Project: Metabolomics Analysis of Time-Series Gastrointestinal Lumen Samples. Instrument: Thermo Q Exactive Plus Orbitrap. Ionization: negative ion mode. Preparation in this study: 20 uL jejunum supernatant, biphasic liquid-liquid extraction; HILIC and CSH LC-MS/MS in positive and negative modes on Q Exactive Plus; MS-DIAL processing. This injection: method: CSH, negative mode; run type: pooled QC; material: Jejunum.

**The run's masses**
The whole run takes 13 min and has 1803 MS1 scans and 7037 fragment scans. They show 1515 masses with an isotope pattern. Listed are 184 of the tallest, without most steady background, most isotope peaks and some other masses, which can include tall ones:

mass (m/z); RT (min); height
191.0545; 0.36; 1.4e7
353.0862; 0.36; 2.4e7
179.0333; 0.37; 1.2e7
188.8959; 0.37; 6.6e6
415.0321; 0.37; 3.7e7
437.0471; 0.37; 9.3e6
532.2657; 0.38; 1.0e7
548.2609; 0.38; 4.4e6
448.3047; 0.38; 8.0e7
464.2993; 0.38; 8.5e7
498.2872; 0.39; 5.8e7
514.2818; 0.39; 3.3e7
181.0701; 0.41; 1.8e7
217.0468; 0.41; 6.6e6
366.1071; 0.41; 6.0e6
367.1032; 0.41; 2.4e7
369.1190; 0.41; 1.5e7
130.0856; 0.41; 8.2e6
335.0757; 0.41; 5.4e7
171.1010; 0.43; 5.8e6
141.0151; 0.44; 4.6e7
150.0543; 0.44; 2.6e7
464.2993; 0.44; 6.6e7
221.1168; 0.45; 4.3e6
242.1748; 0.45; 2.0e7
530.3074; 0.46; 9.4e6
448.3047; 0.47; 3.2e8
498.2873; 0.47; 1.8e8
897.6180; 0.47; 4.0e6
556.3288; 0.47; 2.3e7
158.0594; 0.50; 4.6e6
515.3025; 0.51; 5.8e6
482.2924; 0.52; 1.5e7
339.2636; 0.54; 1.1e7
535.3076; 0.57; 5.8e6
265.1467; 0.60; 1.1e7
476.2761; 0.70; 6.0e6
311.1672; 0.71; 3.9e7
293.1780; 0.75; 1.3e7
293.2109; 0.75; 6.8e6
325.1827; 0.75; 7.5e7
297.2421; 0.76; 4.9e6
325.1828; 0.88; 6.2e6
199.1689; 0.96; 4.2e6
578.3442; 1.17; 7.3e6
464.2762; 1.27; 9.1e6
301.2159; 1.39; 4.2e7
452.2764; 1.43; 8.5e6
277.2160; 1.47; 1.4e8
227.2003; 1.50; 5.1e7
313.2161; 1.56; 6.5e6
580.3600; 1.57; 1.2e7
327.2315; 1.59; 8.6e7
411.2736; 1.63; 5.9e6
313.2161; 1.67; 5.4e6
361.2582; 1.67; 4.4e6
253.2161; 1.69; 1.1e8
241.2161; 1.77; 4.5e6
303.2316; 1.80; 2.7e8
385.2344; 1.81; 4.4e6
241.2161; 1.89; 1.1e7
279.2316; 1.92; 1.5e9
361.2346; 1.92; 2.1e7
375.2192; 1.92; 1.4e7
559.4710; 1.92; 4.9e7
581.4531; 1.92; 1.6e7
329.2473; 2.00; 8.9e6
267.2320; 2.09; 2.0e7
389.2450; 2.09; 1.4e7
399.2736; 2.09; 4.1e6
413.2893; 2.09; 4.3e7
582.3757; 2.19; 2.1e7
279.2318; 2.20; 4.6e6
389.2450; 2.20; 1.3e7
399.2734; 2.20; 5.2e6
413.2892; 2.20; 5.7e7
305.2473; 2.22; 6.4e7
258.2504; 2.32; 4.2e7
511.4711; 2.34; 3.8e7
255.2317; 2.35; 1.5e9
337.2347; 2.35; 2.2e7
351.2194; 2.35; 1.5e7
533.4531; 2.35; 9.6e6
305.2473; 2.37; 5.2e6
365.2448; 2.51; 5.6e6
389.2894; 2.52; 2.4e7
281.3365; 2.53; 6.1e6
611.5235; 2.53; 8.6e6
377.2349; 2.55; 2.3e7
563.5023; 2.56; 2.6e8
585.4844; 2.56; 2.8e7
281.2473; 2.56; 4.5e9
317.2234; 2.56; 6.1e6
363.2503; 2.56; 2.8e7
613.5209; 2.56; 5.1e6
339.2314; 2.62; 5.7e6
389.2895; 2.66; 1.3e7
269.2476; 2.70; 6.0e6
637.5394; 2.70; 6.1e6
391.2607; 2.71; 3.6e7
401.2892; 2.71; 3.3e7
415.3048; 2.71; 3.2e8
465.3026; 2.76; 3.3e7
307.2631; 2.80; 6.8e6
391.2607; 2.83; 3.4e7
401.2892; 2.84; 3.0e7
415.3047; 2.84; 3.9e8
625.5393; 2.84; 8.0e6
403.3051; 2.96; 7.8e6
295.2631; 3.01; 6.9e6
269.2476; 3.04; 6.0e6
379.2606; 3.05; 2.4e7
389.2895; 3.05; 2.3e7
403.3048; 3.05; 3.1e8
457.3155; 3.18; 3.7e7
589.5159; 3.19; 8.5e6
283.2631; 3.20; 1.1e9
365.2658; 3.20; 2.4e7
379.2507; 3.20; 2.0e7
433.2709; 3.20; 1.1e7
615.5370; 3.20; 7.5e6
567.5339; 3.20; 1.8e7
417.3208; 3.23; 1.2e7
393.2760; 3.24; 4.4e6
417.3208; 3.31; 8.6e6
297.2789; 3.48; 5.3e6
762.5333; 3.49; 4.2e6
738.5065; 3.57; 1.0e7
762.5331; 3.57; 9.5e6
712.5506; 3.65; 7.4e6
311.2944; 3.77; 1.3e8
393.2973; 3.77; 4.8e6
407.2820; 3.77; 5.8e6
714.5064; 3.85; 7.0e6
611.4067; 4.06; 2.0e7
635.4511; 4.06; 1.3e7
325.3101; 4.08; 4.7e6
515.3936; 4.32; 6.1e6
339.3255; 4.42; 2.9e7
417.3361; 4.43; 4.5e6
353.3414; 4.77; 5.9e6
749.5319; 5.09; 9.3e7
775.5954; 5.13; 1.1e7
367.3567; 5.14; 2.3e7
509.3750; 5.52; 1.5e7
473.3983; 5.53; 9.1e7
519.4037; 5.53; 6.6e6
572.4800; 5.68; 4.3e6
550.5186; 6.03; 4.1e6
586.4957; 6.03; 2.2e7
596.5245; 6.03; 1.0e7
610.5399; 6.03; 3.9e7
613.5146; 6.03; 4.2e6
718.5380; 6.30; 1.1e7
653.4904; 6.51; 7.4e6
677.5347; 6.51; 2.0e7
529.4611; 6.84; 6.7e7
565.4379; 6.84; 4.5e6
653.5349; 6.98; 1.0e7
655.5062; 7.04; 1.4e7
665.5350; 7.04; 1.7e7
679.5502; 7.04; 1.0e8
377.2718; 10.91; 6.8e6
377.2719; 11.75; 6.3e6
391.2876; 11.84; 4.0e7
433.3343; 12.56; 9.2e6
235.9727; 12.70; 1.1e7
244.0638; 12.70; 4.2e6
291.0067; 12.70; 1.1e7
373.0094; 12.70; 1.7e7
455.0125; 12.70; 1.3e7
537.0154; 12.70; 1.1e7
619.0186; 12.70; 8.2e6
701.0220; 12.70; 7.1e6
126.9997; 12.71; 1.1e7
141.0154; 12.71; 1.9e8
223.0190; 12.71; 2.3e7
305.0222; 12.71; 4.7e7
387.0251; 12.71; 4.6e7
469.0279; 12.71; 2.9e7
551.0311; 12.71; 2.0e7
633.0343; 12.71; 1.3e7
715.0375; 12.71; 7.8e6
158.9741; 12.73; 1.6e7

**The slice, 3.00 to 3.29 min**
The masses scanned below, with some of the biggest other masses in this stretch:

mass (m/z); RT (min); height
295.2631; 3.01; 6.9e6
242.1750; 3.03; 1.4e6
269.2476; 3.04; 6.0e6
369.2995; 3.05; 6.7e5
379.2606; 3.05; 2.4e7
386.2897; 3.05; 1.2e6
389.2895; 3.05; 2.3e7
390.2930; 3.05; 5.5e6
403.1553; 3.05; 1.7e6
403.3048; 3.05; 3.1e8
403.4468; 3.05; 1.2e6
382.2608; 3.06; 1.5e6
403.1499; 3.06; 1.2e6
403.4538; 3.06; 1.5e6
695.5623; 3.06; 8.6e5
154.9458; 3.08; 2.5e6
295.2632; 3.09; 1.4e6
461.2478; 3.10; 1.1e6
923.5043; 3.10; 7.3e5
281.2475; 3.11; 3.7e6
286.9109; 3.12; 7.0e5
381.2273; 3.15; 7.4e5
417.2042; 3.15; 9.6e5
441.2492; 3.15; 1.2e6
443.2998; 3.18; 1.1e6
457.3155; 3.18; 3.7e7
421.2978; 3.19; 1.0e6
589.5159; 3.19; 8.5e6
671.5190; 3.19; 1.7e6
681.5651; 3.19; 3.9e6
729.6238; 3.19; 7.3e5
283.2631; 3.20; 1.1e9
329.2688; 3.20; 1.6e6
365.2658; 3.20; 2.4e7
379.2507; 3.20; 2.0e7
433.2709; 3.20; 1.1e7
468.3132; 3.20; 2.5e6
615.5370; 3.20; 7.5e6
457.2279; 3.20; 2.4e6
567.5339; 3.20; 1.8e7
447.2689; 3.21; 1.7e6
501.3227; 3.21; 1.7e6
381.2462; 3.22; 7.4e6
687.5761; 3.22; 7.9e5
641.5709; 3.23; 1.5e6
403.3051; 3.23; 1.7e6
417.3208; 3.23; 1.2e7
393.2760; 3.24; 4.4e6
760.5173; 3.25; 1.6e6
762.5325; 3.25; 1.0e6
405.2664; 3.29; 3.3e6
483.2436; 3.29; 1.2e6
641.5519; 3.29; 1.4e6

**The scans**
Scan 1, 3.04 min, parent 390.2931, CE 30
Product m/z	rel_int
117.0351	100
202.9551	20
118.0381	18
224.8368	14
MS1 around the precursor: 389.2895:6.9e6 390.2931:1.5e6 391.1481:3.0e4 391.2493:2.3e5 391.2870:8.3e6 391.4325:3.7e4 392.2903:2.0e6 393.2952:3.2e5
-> Ion formula probably C21H41O6-. The selected precursor is its M+1 isotope peak.

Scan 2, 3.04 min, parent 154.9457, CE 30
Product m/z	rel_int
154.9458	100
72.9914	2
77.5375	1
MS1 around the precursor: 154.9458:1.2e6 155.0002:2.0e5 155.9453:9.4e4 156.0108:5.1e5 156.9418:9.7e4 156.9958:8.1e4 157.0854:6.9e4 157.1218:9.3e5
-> Ion formula probably C7HCl2-. May be an in-source fragment.

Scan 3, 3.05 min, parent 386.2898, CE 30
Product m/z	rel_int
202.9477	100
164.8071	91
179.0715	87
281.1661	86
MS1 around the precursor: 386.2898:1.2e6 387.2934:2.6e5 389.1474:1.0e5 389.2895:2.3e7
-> Ion formula probably C21H40NO5-. Much of the strong signal is not assigned to this ion.

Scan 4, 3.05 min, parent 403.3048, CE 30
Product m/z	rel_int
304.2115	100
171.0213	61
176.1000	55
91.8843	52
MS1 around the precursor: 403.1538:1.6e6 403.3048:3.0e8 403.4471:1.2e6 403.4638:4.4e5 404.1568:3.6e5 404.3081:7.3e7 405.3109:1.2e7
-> Ion formula probably C22H43O6-. Much of the strong signal is not assigned to this ion.

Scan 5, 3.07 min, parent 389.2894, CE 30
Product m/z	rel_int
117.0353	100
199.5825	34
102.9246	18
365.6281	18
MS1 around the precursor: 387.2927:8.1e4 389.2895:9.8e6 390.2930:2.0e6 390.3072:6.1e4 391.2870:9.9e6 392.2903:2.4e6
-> Elutes with scan 4, and the two masses fit one molecule, C20H40O4, as [M+CH3COO]- there and [M+HCOO]- here. The ion is then C21H41O6-.

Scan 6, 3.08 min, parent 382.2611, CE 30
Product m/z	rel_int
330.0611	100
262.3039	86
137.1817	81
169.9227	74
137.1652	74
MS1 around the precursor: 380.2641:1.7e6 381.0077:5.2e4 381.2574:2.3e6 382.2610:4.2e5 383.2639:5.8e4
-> Ion formula probably C21H36NO5-. This scan alone may not settle the call. Much of the strong signal is not assigned to this ion.

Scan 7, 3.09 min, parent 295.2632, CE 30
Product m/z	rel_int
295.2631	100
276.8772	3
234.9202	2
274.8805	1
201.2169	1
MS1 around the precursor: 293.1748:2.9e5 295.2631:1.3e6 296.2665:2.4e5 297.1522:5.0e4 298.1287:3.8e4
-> Ion formula probably C19H35O2-. This scan alone may not settle the call.

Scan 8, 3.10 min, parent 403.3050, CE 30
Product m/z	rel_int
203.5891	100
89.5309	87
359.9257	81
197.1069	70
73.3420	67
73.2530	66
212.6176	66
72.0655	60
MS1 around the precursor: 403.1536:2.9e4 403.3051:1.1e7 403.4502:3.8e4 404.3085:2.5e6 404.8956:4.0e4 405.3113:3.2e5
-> Ion formula probably C22H43O6-. Much of the strong signal is not assigned to this ion.

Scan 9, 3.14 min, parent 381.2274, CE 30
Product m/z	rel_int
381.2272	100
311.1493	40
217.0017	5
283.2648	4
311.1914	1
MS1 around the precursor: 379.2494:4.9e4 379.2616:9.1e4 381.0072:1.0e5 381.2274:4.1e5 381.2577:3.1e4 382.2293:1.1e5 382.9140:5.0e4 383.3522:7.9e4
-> Ion formula probably C21H33O6-. This ion alone may not settle the call.
Assigned peaks: 381.2272 C21H33O6- (precursor); 311.1493 C16H23O6-

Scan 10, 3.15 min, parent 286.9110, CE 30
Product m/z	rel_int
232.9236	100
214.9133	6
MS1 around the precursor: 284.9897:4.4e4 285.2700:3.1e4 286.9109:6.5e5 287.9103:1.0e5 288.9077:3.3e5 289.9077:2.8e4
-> Likely metal adduct ion.

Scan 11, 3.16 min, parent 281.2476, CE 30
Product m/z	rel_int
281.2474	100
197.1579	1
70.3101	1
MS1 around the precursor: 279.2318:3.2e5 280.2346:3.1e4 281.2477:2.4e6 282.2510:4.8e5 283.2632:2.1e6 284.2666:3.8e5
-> Ion formula probably C18H33O2-. This scan alone may not settle the call.

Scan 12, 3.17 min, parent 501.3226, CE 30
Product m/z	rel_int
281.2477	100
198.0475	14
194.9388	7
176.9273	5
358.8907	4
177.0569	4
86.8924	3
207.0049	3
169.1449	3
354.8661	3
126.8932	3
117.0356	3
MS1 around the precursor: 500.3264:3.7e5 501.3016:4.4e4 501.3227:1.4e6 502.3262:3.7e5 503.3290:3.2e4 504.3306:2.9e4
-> Ion formula probably C30H45O6-. This scan alone may not settle the call.
Assigned peaks: 281.2477 C18H33O2-

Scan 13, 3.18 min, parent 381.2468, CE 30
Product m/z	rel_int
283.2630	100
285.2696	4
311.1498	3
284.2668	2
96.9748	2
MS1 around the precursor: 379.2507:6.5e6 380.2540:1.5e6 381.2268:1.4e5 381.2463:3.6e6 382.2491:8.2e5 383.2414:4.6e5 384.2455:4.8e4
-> Ion formula probably C22H35O5-. The selected precursor is its M+2 isotope peak.

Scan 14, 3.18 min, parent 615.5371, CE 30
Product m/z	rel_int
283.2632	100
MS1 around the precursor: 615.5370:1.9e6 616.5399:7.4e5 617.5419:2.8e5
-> Ion formula probably C40H71O4-. This scan alone may not settle the call.
Assigned peaks: 283.2632 C18H35O2-

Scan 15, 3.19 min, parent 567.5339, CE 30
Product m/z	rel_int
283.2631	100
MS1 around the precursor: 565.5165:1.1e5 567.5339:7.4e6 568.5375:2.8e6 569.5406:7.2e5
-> Composition C36H71O4-; not identified further. This scan alone may not settle the call.
Assigned peaks: 283.2631 C18H35O2-

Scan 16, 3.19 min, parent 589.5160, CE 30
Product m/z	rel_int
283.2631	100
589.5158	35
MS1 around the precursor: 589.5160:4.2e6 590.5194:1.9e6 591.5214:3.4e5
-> Composition C36H70NaO4-; not identified further. This ion alone may not settle the call.
Assigned peaks: 589.5158 C36H70NaO4- (precursor); 283.2631 C18H35O2-

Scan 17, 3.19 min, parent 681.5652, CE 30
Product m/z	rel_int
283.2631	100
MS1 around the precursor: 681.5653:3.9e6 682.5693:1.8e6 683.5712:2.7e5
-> Ion formula probably C41H77O7-.
Assigned peaks: 283.2631 C18H35O2-

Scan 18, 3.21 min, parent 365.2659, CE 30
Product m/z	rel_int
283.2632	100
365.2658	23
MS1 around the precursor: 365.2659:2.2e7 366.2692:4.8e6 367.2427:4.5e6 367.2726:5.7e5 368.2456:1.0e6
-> Ion formula probably C20H38NaO4-. This ion alone may not settle the call.
Assigned peaks: 365.2658 C20H38NaO4- (precursor); 283.2632 C18H35O2-

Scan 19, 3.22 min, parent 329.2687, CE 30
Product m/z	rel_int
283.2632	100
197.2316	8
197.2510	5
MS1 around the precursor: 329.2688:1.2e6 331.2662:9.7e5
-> Composition C19H37O4-; not identified further. Likely class: Fatty Acyls.
Assigned peaks: 283.2632 C18H35O2-

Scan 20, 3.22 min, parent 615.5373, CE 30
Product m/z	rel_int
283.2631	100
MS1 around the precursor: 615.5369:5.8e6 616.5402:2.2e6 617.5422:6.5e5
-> Ion formula probably C40H71O4-. This scan alone may not settle the call.
Assigned peaks: 283.2631 C18H35O2-

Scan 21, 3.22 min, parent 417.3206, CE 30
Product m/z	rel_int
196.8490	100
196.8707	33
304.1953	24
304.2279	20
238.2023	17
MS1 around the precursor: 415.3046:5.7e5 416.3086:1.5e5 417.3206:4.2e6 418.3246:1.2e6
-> Composition C23H45O6-; not identified further. This scan alone may not settle the call. Much of the strong signal is not assigned to this ion.

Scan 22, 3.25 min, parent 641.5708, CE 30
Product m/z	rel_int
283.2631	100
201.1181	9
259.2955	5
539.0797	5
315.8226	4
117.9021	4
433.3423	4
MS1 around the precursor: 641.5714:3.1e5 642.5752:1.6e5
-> Ion formula probably C39H77O6-.
Assigned peaks: 283.2631 C18H35O2-

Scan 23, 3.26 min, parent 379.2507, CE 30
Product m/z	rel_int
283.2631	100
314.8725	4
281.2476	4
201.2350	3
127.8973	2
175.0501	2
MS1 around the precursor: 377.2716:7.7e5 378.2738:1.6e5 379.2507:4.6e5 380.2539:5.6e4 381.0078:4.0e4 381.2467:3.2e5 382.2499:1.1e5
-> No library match. Candidate ion formulas, none certain: C19H39O5S-, score 0.14.

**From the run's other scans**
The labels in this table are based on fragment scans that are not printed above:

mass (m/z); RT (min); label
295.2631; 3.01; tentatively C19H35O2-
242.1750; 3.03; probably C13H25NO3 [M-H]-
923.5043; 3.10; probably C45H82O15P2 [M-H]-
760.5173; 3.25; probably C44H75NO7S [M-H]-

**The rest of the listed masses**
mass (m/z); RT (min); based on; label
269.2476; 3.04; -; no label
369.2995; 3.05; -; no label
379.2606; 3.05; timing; probably [M+Cl]- of the molecule that gives 403.3048 (tentatively C20H40O4)
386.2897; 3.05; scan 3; tentatively C21H40NO5- (the spectrum may be mixed)
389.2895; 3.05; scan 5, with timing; probably [M+HCOO]- of the molecule that gives 403.3048 (tentatively C20H40O4)
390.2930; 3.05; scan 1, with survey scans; probably an isotope peak of 389.2895
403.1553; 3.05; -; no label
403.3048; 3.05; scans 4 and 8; tentatively C22H43O6- (the spectrum may be mixed), which with 389.2895 and 379.2606 fits [M+CH3COO]- of C20H40O4
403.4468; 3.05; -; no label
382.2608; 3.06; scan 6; tentatively C21H36NO5- (the spectrum may be mixed)
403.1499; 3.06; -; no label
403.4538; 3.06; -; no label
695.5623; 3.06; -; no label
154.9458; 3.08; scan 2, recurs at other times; tentatively C7HCl2- (perhaps background, or a peak's tail)
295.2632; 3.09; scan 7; tentatively C19H35O2-
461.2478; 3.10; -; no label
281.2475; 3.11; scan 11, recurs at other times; tentatively C18H33O2- (perhaps background, or a peak's tail)
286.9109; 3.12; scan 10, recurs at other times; probably a metal adduct ion (perhaps background, or a peak's tail)
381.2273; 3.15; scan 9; tentatively C21H33O6-, which with 441.2492 and 417.2042 fits [M-H]- of C21H34O6
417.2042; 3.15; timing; probably [M+Cl]- of the molecule that gives 381.2273 (tentatively C21H34O6)
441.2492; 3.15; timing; probably [M+CH3COO]- of the molecule that gives 381.2273 (tentatively C21H34O6)
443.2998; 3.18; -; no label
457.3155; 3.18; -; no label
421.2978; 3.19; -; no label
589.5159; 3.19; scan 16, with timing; probably [2M+Na-2H]- of the molecule that gives 329.2688 (C18H36O2)
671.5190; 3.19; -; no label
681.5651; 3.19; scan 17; tentatively C41H77O7-
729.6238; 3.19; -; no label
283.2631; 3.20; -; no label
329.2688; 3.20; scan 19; C19H37O4-, which with 365.2658, 567.5339 and 589.5159 fits [M+HCOO]- of C18H36O2
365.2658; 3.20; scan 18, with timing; probably [M-H+CH3COONa]- of the molecule that gives 329.2688 (C18H36O2)
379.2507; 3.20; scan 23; no label
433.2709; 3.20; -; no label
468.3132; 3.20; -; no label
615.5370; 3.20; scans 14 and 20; tentatively C40H71O4-
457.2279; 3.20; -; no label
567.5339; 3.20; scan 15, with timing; probably [2M-H]- of the molecule that gives 329.2688 (C18H36O2)
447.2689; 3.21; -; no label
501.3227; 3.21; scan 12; tentatively C30H45O6-
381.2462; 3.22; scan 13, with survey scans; probably an isotope peak of 379.2507
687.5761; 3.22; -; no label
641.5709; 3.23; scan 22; tentatively C39H77O6-
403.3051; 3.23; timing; probably [M+HCOO]- of the molecule that gives 417.3208 (C21H42O4)
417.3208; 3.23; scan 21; probably C23H45O6- (the spectrum may be mixed), which with 403.3051 and 393.2760 fits [M+CH3COO]- of C21H42O4
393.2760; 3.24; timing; probably [M+Cl]- of the molecule that gives 417.3208 (C21H42O4)
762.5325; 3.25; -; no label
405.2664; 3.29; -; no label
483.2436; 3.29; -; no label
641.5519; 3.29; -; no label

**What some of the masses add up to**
- At 3.05 min, 3 masses probably come from one molecule, C20H40O4: 403.3048 [M+CH3COO]-, 389.2895 [M+HCOO]- and 379.2606 [M+Cl]-.
- At 3.15 min, 3 masses probably come from one molecule, C21H34O6: 381.2273 [M-H]-, 441.2492 [M+CH3COO]- and 417.2042 [M+Cl]-.
- At 3.20 min, 4 masses probably come from one molecule, C18H36O2: 329.2688 [M+HCOO]-, 365.2658 [M-H+CH3COONa]-, 567.5339 [2M-H]- and 589.5159 [2M+Na-2H]-.
- At 3.23 min, 3 masses probably come from one molecule, C21H42O4: 417.3208 [M+CH3COO]-, 403.3051 [M+HCOO]- and 393.2760 [M+Cl]-.